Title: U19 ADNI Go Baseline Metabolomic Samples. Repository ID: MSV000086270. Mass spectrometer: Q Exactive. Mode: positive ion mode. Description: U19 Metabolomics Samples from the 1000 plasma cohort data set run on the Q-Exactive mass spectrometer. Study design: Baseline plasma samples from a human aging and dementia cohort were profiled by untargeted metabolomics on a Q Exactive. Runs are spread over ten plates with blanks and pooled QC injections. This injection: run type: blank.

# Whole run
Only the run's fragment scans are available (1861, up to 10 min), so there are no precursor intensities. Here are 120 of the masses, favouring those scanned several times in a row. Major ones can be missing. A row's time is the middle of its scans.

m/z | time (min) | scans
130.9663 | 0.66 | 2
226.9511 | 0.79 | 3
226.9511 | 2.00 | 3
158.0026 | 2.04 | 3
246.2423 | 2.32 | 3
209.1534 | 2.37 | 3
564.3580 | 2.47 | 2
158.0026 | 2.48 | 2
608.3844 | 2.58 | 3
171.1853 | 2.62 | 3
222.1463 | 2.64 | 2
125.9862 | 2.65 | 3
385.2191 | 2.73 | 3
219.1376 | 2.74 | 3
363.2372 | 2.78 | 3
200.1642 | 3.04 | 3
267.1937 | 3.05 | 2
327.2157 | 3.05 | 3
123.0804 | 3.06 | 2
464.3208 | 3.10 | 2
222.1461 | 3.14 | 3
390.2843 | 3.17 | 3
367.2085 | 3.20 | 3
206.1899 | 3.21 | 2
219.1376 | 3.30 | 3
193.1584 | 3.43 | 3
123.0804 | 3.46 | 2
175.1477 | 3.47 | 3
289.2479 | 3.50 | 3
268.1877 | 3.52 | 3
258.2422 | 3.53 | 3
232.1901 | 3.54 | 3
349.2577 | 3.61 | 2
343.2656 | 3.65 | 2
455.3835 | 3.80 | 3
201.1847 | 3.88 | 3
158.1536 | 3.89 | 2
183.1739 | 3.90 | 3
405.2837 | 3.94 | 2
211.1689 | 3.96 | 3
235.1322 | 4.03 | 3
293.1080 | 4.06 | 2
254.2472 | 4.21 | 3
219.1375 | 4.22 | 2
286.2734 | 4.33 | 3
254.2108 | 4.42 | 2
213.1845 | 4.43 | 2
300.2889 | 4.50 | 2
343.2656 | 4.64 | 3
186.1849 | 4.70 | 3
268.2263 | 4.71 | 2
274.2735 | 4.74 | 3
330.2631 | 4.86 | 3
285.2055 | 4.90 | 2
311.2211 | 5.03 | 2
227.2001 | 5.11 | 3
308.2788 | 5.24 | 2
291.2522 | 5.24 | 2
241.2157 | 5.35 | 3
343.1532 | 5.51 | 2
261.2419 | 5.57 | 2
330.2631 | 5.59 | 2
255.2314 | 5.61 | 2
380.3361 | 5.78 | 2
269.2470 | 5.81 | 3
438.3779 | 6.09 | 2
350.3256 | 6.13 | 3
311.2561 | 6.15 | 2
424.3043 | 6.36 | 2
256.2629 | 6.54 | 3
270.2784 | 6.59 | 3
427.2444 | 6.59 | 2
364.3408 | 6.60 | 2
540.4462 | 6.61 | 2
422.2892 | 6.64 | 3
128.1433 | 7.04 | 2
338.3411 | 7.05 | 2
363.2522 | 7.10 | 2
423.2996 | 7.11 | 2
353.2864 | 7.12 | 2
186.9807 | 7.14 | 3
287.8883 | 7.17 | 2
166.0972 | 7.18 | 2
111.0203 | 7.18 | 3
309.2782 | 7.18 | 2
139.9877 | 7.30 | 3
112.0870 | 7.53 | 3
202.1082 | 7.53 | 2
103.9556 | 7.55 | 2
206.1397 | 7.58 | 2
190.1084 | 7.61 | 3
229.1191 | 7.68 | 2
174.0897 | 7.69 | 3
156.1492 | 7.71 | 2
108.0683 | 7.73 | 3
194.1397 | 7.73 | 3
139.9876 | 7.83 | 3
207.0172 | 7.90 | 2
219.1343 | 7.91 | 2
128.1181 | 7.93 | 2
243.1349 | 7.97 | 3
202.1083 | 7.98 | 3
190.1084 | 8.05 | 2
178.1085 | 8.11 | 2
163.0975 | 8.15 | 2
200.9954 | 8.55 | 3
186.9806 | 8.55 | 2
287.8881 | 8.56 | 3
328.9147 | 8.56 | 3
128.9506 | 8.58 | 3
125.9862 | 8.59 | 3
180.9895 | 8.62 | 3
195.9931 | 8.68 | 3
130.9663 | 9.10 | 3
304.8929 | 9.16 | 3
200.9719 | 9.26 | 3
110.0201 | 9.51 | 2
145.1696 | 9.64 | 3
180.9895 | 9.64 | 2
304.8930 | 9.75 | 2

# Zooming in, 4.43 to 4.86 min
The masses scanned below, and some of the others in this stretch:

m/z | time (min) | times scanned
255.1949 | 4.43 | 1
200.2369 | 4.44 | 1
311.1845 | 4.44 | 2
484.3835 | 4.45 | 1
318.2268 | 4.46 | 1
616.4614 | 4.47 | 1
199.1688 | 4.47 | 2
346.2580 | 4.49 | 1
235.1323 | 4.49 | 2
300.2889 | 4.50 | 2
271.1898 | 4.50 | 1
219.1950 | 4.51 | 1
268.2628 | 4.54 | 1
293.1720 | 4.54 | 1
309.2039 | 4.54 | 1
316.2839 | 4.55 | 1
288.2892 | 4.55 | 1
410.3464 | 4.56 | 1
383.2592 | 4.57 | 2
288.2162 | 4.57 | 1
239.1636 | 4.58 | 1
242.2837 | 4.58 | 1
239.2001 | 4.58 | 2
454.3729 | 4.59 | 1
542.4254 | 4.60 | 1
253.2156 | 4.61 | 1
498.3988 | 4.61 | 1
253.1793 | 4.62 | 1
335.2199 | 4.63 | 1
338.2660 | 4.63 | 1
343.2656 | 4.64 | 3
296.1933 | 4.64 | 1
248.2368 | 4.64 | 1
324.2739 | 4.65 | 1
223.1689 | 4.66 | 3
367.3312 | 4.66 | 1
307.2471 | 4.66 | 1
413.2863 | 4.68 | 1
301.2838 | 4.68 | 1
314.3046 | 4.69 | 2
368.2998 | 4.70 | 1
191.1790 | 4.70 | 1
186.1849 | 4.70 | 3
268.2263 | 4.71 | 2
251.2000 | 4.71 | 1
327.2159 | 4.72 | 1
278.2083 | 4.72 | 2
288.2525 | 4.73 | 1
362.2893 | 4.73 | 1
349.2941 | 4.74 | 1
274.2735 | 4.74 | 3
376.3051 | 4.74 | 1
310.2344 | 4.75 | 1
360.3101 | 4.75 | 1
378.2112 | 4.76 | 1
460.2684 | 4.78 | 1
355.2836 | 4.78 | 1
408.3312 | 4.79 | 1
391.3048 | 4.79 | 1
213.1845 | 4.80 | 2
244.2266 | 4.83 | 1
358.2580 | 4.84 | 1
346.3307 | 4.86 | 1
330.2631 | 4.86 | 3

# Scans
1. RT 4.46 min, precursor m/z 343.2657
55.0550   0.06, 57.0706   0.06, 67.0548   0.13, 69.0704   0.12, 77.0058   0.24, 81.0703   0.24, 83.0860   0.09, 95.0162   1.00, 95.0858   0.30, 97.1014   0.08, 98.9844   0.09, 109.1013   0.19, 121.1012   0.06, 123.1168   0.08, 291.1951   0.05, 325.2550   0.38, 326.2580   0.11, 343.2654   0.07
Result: Best ion formula, uncertain: C20H39O2S+.
Peak assignments:
- 343.2654 C20H39O2S+ (precursor)
- 109.1013 C8H13+
- 97.1014 C7H13+
- 95.0858 C7H11+
- 95.0162 C2H7O2S+
- 83.0860 C6H11+
- 81.0703 C6H9+
- 77.0058 C2H5OS+
- 69.0704 C5H9+
- 67.0548 C5H7+
- 57.0706 C4H9+
- 55.0550 C4H7+
Candidates for C20H38O2S [M+H]+, with the chance of each:
- 16% CCCCCC=CCC=CCCCCCCCCS(=O)CCO (in silico)
- 84% not listed

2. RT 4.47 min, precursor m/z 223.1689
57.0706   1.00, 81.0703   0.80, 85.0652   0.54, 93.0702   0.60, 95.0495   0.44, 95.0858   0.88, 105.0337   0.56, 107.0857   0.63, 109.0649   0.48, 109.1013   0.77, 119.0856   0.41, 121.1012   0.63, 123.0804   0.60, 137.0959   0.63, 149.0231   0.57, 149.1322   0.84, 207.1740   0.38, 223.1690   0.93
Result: Composition C14H23O2+; not identified further.
Peak assignments:
- 223.1690 C14H23O2+ (precursor)
- 149.1322 C11H17+ (loss of C3H6O2)
- 137.0959 C9H13O+ (loss of C5H10O)
- 123.0804 C8H11O+
- 119.0856 C9H11+
- 109.1013 C8H13+
- 109.0649 C7H9O+
- 107.0857 C8H11+
- 105.0337 C7H5O+
- 95.0858 C7H11+
- 95.0495 C6H7O+
- 93.0702 C7H9+
- 85.0652 C5H9O+
- 81.0703 C6H9+
- 57.0706 C4H9+

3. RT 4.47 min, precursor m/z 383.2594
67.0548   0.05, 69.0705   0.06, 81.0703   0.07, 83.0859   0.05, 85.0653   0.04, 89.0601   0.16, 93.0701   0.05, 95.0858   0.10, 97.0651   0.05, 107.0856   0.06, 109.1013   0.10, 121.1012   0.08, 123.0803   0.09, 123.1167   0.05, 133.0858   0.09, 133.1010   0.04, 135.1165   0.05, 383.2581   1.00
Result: Best ion formula, uncertain: C25H35O3+.
Peak assignments:
- 383.2581 C25H35O3+ (precursor)
- 133.1010 C10H13+
- 123.0803 C8H11O+
- 109.1013 C8H13+
- 107.0856 C8H11+
- 97.0651 C6H9O+
- 95.0858 C7H11+
- 93.0701 C7H9+
- 85.0653 C5H9O+
- 83.0859 C6H11+
- 81.0703 C6H9+
- 69.0705 C5H9+
- 67.0548 C5H7+

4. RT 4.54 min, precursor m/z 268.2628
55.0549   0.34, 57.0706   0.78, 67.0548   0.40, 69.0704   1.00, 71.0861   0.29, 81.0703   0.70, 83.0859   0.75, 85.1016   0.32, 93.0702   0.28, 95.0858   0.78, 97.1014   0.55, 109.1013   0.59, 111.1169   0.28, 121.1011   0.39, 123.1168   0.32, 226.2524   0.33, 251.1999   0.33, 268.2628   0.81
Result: Composition C17H34NO+; not identified further.
Peak assignments:
- 268.2628 C17H34NO+ (precursor)
- 226.2524 C15H32N+ (loss of C2H2O)
- 111.1169 C8H15+
- 109.1013 C8H13+
- 97.1014 C7H13+
- 95.0858 C7H11+
- 93.0702 C7H9+
- 85.1016 C6H13+
- 83.0859 C6H11+
- 81.0703 C6H9+
- 71.0861 C5H11+
- 69.0704 C5H9+
- 67.0548 C5H7+
- 57.0706 C4H9+
- 55.0549 C4H7+

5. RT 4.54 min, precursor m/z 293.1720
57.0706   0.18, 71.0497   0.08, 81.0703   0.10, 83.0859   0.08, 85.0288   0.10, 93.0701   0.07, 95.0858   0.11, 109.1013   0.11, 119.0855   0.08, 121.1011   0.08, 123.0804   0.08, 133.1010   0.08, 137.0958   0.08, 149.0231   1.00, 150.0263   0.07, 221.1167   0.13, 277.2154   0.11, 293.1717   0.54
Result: Best ion formula, uncertain: C15H26NaO4+. This ion alone may not settle the call.

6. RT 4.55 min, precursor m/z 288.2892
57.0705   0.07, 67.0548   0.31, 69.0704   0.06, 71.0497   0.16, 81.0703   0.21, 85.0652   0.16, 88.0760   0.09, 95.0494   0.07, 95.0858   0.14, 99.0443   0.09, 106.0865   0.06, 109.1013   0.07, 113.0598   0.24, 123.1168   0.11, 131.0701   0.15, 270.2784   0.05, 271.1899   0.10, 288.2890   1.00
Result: Best ion formula, uncertain: C17H38NO2+.
Peak assignments:
- 288.2890 C17H38NO2+ (precursor)
- 270.2784 C17H36NO+ (loss of H2O)
- 109.1013 C8H13+
- 95.0858 C7H11+
- 85.0652 C5H9O+
- 81.0703 C6H9+
- 71.0497 C4H7O+
- 69.0704 C5H9+
- 67.0548 C5H7+
- 57.0705 C4H9+

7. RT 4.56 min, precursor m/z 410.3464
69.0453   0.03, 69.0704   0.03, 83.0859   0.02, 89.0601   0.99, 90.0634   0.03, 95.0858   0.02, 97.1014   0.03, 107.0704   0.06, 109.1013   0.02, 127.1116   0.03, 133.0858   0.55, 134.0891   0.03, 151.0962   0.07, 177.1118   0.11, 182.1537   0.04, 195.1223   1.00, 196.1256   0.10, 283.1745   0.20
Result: Ion C21H48NO6+, likely [M+NH4]+ of C21H44O6; structure open.
Peak assignments:
- 195.1223 C8H19O5+
- 151.0962 C6H15O4+
- 107.0704 C4H11O3+

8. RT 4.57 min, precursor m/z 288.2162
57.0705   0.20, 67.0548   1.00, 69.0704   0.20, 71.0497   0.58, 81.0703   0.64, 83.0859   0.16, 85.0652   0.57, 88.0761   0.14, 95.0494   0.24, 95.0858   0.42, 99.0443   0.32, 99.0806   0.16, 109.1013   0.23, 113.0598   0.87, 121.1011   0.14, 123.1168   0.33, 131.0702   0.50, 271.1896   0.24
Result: Ion C15H30NO4+, likely [M+NH4]+ of C15H26O4; structure open.
Peak assignments:
- 131.0702 C6H11O3+
- 113.0598 C6H9O2+
- 109.1013 C8H13+
- 99.0806 C6H11O+
- 99.0443 C5H7O2+
- 95.0858 C7H11+
- 95.0494 C6H7O+
- 85.0652 C5H9O+
- 83.0859 C6H11+
- 81.0703 C6H9+
- 71.0497 C4H7O+
- 69.0704 C5H9+
- 67.0548 C5H7+
- 57.0705 C4H9+

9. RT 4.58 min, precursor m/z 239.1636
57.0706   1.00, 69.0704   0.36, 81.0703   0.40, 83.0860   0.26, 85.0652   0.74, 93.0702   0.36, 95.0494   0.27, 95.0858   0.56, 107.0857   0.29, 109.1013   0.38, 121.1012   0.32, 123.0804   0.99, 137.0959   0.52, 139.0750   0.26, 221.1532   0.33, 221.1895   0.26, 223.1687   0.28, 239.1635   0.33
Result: Composition C14H23O3+; not identified further.
Peak assignments:
- 239.1635 C14H23O3+ (precursor)
- 221.1532 C14H21O2+ (loss of H2O)
- 139.0750 C8H11O2+
- 137.0959 C9H13O+
- 123.0804 C8H11O+
- 109.1013 C8H13+
- 107.0857 C8H11+
- 95.0858 C7H11+
- 95.0494 C6H7O+
- 93.0702 C7H9+
- 85.0652 C5H9O+
- 83.0860 C6H11+
- 81.0703 C6H9+
- 69.0704 C5H9+
- 57.0706 C4H9+

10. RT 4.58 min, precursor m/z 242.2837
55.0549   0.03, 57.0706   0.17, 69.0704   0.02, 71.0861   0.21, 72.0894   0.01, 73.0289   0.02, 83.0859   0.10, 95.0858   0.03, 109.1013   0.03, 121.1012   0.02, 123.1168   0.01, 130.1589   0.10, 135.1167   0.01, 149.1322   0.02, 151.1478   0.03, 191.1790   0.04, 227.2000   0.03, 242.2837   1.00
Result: Composition C16H36N+; not identified further. Class: Organonitrogen compounds.
Peak assignments:
- 242.2837 C16H36N+ (precursor)
- 130.1589 C8H20N+
- 83.0859 C6H11+
- 71.0861 C5H11+
- 69.0704 C5H9+
- 57.0706 C4H9+
- 55.0549 C4H7+

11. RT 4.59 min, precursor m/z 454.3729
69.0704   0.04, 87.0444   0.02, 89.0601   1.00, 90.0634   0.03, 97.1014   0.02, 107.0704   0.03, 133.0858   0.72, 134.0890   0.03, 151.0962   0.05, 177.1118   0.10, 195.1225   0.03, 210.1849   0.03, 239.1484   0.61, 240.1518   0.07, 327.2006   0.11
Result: Tentatively CCCCCCCCCCCOCCOCCOCCOCCOCCOCCO or a related isomer (C23H48O7, [M+NH4]+).
Peak assignments:
- 239.1484 C10H23O6+
- 177.1118 C8H17O4+
- 151.0962 C6H15O4+
- 133.0858 C6H13O3+
- 89.0601 C4H9O2+

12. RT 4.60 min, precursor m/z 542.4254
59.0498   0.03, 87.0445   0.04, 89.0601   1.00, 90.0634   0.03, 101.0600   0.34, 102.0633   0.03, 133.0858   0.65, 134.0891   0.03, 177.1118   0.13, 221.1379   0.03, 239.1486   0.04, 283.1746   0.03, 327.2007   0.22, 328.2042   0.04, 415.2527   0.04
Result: Ion C27H60NO9+, likely [M+NH4]+ of C27H56O9; structure open. Class: Organooxygen compounds.
Peak assignments:
- 327.2007 C14H31O8+
- 177.1118 C8H17O4+
- 133.0858 C6H13O3+
- 101.0600 C5H9O2+
- 89.0601 C4H9O2+
- 87.0445 C4H7O2+
Candidates for C27H56O9 [M+NH4]+, with the chance of each:
- 18% CCCCCCCCCCCOCCOCCOCCOCCOCCOCCOCCOCCO
- 10% CCCCCCCCCC(C)OCCOCCOCCOCCOCCOCCOCCOCCO (in silico)
- 4% CCCCCCCCC(CC)OCCOCCOCCOCCOCCOCCOCCOCCO (in silico)
- 68% not listed

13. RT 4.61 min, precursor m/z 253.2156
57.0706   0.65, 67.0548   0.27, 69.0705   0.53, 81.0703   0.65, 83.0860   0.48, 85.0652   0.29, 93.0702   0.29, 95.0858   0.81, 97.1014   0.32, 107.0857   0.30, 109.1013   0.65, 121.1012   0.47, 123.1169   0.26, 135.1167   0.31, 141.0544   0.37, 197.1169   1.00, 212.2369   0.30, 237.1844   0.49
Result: Composition C16H29O2+; not identified further.
Peak assignments:
- 237.1844 C15H25O2+ (loss of CH4)
- 109.1013 C8H13+
- 107.0857 C8H11+
- 97.1014 C7H13+
- 95.0858 C7H11+
- 93.0702 C7H9+
- 85.0652 C5H9O+
- 83.0860 C6H11+
- 81.0703 C6H9+
- 69.0705 C5H9+
- 67.0548 C5H7+
- 57.0706 C4H9+

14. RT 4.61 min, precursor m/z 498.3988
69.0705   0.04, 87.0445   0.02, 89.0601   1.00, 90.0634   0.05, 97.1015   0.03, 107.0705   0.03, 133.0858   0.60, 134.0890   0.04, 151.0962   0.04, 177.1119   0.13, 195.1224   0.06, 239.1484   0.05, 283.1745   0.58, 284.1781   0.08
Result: Best ion formula, uncertain: C25H56NO8+.
Peak assignments:
- 283.1745 C12H27O7+
- 239.1484 C10H23O6+
- 195.1224 C8H19O5+
- 177.1119 C8H17O4+
- 151.0962 C6H15O4+
- 133.0858 C6H13O3+
- 89.0601 C4H9O2+
Candidates for C25H52O8 [M+NH4]+, with the chance of each:
- 9% OCCCCCCCCCCCCCOCCOCCOCCOCCOCCOCCO (in silico)
- 3% CCCCCCCCCCCC(O)COCCOCCOCCOCCOCCOCCO (in silico)
- 88% not listed

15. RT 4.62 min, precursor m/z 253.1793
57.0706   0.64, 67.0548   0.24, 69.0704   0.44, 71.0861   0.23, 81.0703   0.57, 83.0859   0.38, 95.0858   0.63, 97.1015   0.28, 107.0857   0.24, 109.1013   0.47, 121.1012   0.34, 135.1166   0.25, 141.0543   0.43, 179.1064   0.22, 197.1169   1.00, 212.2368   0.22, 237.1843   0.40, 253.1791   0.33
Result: Appears at about the same time as scan 8, and the two masses fit one molecule, C15H26O4, as [M+NH4]+ there and [M+H-H2O]+ here. That would make the ion C15H25O3+.
Peak assignments:
- 253.1791 C15H25O3+ (precursor)
- 197.1169 C11H17O3+ (loss of C4H8)
- 179.1064 C11H15O2+ (loss of C4H10O)
- 141.0543 C7H9O3+
- 109.1013 C8H13+
- 107.0857 C8H11+
- 97.1015 C7H13+
- 95.0858 C7H11+
- 83.0859 C6H11+
- 81.0703 C6H9+
- 71.0861 C5H11+
- 69.0704 C5H9+
- 67.0548 C5H7+
- 57.0706 C4H9+

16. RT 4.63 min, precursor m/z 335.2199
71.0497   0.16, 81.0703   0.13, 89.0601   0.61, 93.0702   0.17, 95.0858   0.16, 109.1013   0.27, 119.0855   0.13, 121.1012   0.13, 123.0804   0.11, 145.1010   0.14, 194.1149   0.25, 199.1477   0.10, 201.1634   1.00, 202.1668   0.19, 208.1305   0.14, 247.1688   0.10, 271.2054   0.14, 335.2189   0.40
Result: Ion C20H31O4+, likely [M+H]+ of C20H30O4; structure open.
Peak assignments:
- 335.2189 C20H31O4+ (precursor)
- 271.2054 C19H27O+ (loss of CH2O2 + H2O)
- 247.1688 C16H23O2+ (loss of C4H8O2)
- 201.1634 C15H21+
- 199.1477 C15H19+
- 145.1010 C11H13+
- 123.0804 C8H11O+
- 119.0855 C9H11+
- 109.1013 C8H13+
- 95.0858 C7H11+
- 93.0702 C7H9+
- 81.0703 C6H9+
- 71.0497 C4H7O+
Candidates for C20H30O4 [M+H]+, with the chance of each:
- 8% CC(C)C1(O)C=C2C(=O)CC3C(C)(C(=O)O)CCCC3(C)C2CC1
- 4% CC1(C(=O)O)CCCC2(C)C3CC4OC(C)(C)C4(O)C=C3CCC12
- 88% not listed

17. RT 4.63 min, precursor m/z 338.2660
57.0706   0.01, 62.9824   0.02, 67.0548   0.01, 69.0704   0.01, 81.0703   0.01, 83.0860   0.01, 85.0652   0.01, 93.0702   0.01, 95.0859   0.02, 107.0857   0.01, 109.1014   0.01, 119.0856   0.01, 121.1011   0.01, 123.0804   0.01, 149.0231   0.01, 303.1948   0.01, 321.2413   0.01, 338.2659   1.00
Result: Composition C18H37NNaO3+; not identified further. This ion alone may not settle the call.
Peak assignments:
- 338.2659 C18H37NNaO3+ (precursor)
- 321.2413 C18H34NaO3+ (loss of NH3)
- 123.0804 C8H11O+
- 119.0856 C9H11+
- 109.1014 C8H13+
- 107.0857 C8H11+
- 95.0859 C7H11+
- 93.0702 C7H9+
- 85.0652 C5H9O+
- 83.0860 C6H11+
- 81.0703 C6H9+
- 69.0704 C5H9+
- 67.0548 C5H7+
- 57.0706 C4H9+

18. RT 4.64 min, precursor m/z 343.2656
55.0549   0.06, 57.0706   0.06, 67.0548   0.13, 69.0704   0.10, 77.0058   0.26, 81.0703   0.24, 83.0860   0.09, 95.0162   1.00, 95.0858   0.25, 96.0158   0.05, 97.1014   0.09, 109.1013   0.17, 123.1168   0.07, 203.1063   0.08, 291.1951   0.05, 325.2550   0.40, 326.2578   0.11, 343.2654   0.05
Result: Best ion formula, uncertain: C20H39O2S+.
Peak assignments:
- 343.2654 C20H39O2S+ (precursor)
- 109.1013 C8H13+
- 97.1014 C7H13+
- 95.0858 C7H11+
- 95.0162 C2H7O2S+
- 83.0860 C6H11+
- 81.0703 C6H9+
- 77.0058 C2H5OS+
- 69.0704 C5H9+
- 67.0548 C5H7+
- 57.0706 C4H9+
- 55.0549 C4H7+
Candidates for C20H38O2S [M+H]+, with the chance of each:
- 16% CCCCCC=CCC=CCCCCCCCCS(=O)CCO (in silico)
- 84% not listed

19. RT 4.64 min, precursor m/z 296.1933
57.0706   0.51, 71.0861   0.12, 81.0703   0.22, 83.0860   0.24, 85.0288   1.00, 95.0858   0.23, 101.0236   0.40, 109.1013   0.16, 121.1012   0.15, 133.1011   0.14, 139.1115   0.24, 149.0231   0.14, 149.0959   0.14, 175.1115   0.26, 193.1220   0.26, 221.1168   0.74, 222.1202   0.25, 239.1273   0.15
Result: Small ions: 139.1115 C9H15O+, 109.1013 C8H13+, 101.0236 C4H5O3+, 95.0858 C7H11+, 85.0288 C4H5O2+, 83.0860 C6H11+, 81.0703 C6H9+.

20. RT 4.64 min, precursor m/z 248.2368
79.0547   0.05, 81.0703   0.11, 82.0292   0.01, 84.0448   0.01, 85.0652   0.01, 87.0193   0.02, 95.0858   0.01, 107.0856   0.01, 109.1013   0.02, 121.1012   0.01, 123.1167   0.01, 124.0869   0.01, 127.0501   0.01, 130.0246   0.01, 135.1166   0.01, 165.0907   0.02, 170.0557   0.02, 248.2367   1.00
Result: Composition C17H30N+; not identified further.
Peak assignments:
- 248.2367 C17H30N+ (precursor)
- 109.1013 C8H13+
- 107.0856 C8H11+
- 95.0858 C7H11+
- 81.0703 C6H9+
- 79.0547 C6H7+

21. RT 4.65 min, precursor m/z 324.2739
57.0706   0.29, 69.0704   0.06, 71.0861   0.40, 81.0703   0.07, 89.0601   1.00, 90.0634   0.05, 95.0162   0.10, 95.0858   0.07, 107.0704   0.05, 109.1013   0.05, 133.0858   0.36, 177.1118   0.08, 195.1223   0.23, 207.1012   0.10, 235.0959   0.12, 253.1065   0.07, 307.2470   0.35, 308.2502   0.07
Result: Ion C16H38NO5+, likely [M+NH4]+ of C16H34O5; structure open. Class: Organooxygen compounds.
Peak assignments:
- 195.1223 C8H19O5+
- 177.1118 C8H17O4+
- 133.0858 C6H13O3+
- 109.1013 C8H13+
- 107.0704 C4H11O3+
- 95.0858 C7H11+
- 89.0601 C4H9O2+
- 81.0703 C6H9+
- 71.0861 C5H11+
- 69.0704 C5H9+
- 57.0706 C4H9+
Candidates for C16H34O5 [M+NH4]+, with the chance of each:
- 42% CCCCCCCCOCCOCCOCCOCCO
- 3% 2-[2-[2-[2-(3-methylheptoxy)ethoxy]ethoxy]ethoxy]ethanol, CCCCC(C)CCOCCOCCOCCOCCO
- 55% not listed

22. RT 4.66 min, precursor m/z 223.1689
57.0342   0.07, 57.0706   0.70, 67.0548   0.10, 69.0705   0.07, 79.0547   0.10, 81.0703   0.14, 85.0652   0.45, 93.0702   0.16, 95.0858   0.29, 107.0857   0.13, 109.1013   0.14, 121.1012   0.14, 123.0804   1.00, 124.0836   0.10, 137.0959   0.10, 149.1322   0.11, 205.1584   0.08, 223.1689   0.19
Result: Composition C14H23O2+; not identified further.
Peak assignments:
- 223.1689 C14H23O2+ (precursor)
- 205.1584 C14H21O+ (loss of H2O)
- 149.1322 C11H17+ (loss of C3H6O2)
- 137.0959 C9H13O+ (loss of C5H10O)
- 123.0804 C8H11O+
- 109.1013 C8H13+
- 107.0857 C8H11+
- 95.0858 C7H11+
- 93.0702 C7H9+
- 85.0652 C5H9O+
- 81.0703 C6H9+
- 79.0547 C6H7+
- 69.0705 C5H9+
- 67.0548 C5H7+
- 57.0706 C4H9+
- 57.0342 C3H5O+

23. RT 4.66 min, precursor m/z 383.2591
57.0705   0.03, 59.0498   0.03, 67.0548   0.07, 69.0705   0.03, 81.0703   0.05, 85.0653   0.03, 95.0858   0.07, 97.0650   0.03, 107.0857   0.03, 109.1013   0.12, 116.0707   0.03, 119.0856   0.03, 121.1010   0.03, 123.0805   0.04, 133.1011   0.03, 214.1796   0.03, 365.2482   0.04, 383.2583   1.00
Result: Small ions: 133.1011 C10H13+, 123.0805 C8H11O+, 119.0856 C9H11+, 116.0707 C5H10NO2+, 109.1013 C8H13+, 107.0857 C8H11+, 97.0650 C6H9O+, 95.0858 C7H11+, 85.0653 C5H9O+, 81.0703 C6H9+.

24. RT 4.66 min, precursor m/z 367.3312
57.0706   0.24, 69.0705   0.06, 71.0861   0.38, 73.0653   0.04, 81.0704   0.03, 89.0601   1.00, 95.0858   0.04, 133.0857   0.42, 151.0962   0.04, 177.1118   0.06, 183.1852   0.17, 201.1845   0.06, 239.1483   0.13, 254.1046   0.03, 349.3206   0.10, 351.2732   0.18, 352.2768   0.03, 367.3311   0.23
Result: Best ion formula, uncertain: C22H43N2O2+.
Peak assignments:
- 367.3311 C22H43N2O2+ (precursor)
- 201.1845 C12H25O2+
- 183.1852 C11H23N2+
- 73.0653 C4H9O+
- 71.0861 C5H11+
- 69.0705 C5H9+
- 57.0706 C4H9+

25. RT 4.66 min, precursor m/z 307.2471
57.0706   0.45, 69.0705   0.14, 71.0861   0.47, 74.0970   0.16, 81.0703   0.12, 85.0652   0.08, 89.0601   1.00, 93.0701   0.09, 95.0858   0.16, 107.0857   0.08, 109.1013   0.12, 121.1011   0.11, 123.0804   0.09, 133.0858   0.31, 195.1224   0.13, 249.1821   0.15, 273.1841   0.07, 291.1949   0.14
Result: Appears at about the same time as scan 21, and together they fit one molecule, C16H34O5, as [M+NH4]+ there and [M+H]+ here. The ion is then C16H35O5+.
Peak assignments:
- 195.1224 C8H19O5+
- 133.0858 C6H13O3+
- 123.0804 C8H11O+
- 109.1013 C8H13+
- 107.0857 C8H11+
- 95.0858 C7H11+
- 93.0701 C7H9+
- 89.0601 C4H9O2+
- 85.0652 C5H9O+
- 81.0703 C6H9+
- 71.0861 C5H11+
- 69.0705 C5H9+
- 57.0706 C4H9+
Candidates for C16H34O5 [M+H]+, with the chance of each:
- 42% CCCCCCCCOCCOCCOCCOCCO
- 58% not listed

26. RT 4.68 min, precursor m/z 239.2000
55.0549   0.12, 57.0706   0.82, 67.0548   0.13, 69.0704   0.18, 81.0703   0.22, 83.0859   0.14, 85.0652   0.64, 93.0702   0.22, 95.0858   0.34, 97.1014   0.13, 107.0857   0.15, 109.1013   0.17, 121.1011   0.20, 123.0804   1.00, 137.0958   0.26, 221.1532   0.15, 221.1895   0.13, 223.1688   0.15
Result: Composition C15H27O2+; not identified further.
Peak assignments:
- 223.1688 C14H23O2+ (loss of CH4)
- 221.1895 C15H25O+ (loss of H2O)
- 137.0958 C9H13O+
- 123.0804 C8H11O+
- 109.1013 C8H13+
- 107.0857 C8H11+
- 97.1014 C7H13+
- 95.0858 C7H11+
- 93.0702 C7H9+
- 85.0652 C5H9O+
- 83.0859 C6H11+
- 81.0703 C6H9+
- 69.0704 C5H9+
- 67.0548 C5H7+
- 57.0706 C4H9+
- 55.0549 C4H7+

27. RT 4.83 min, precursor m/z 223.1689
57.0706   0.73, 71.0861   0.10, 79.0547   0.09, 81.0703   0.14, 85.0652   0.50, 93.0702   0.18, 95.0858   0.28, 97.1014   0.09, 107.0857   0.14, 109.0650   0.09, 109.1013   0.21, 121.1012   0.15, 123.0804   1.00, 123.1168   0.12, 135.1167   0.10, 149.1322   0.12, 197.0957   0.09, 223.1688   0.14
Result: Composition C14H23O2+; not identified further.
Peak assignments:
- 223.1688 C14H23O2+ (precursor)
- 149.1322 C11H17+ (loss of C3H6O2)
- 123.0804 C8H11O+
- 109.1013 C8H13+
- 109.0650 C7H9O+
- 107.0857 C8H11+
- 97.1014 C7H13+
- 95.0858 C7H11+
- 93.0702 C7H9+
- 85.0652 C5H9O+
- 81.0703 C6H9+
- 79.0547 C6H7+
- 71.0861 C5H11+
- 57.0706 C4H9+

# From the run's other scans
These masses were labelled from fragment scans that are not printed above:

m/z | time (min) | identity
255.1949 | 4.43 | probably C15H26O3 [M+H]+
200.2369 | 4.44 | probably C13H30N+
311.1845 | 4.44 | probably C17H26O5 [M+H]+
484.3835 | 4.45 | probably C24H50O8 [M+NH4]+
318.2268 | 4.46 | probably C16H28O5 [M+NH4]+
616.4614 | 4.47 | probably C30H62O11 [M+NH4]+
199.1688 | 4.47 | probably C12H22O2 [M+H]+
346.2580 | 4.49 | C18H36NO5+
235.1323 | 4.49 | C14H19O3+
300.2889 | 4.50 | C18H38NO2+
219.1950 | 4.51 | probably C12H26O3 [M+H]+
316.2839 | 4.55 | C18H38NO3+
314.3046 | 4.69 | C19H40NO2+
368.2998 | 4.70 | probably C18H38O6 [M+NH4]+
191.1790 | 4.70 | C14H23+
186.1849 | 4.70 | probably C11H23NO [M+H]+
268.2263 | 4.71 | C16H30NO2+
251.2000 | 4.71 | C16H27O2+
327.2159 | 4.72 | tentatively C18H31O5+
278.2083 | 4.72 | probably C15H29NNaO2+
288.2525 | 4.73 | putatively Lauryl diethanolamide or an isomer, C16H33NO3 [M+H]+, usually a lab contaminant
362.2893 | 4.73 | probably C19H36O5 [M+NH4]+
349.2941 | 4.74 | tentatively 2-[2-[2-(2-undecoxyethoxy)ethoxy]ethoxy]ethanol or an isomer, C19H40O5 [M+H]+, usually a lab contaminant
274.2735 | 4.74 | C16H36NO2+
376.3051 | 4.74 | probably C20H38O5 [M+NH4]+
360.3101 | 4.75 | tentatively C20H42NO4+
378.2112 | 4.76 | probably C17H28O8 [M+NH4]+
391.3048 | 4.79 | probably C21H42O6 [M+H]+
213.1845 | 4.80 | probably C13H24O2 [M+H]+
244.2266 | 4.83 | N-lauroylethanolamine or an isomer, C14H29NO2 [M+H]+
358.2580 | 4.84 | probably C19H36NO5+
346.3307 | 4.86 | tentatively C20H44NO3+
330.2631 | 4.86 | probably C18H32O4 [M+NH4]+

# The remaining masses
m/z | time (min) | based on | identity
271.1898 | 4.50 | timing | probably [M+H]+ of the molecule that gives 288.2162 (C15H26O4)
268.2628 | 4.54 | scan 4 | C17H34NO+
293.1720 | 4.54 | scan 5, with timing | probably [M+Na]+ of the molecule that gives 288.2162 (C15H26O4)
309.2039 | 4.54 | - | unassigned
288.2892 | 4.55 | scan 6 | tentatively C17H38NO2+
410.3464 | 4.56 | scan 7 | probably C21H44O6 [M+NH4]+
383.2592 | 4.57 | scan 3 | tentatively C25H35O3+
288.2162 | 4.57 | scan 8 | probably C15H26O4 [M+NH4]+
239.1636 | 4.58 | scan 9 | C14H23O3+
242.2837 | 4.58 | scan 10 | C16H36N+
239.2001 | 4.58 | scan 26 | C15H27O2+
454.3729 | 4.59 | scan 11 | tentatively CCCCCCCCCCCOCCOCCOCCOCCOCCOCCO or an isomer, C23H48O7 [M+NH4]+, usually a lab contaminant
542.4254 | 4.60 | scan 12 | probably C27H56O9 [M+NH4]+
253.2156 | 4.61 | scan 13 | C16H29O2+
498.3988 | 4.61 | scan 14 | tentatively C25H56NO8+
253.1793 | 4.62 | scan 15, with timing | probably [M+H-H2O]+ of the molecule that gives 288.2162 (C15H26O4)
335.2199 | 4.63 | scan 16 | probably C20H30O4 [M+H]+
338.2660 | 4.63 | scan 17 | probably C18H37NNaO3+
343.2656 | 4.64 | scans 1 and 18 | tentatively C20H39O2S+
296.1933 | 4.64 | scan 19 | unassigned
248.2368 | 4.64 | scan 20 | C17H30N+
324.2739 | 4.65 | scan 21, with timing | probably [M+NH4]+ of the molecule that gives 307.2471 (C16H34O5)
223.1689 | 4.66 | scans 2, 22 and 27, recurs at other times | C14H23O2+ (perhaps background, or a peak's tail)
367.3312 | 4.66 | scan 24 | tentatively C22H43N2O2+
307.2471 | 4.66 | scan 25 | probably C16H34O5 [M+H]+
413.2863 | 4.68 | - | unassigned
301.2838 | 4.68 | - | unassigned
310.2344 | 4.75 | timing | probably [M+Na]+ of the molecule that gives 288.2525 (putatively Lauryl diethanolamide or an isomer), usually a lab contaminant
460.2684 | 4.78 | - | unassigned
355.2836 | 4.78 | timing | probably [M+H-2H2O]+ of the molecule that gives 391.3048 (C21H42O6)
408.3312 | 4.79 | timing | probably [M+NH4]+ of the molecule that gives 391.3048 (C21H42O6)

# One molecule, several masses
- At 4.57 min, 4 masses probably come from one molecule, C15H26O4: 288.2162 [M+NH4]+, 271.1898 [M+H]+, 293.1720 [M+Na]+ and 253.1793 [M+H-H2O]+.
- At 4.66 min, 2 masses probably come from one molecule, C16H34O5: 307.2471 [M+H]+ and 324.2739 [M+NH4]+.
- At 4.73 min, 2 masses probably come from one molecule, putatively Lauryl diethanolamide or an isomer (C16H33NO3), usually a lab contaminant: 288.2525 [M+H]+ and 310.2344 [M+Na]+.
- At 4.79 min, 3 masses probably come from one molecule, C21H42O6: 391.3048 [M+H]+, 408.3312 [M+NH4]+ and 355.2836 [M+H-2H2O]+.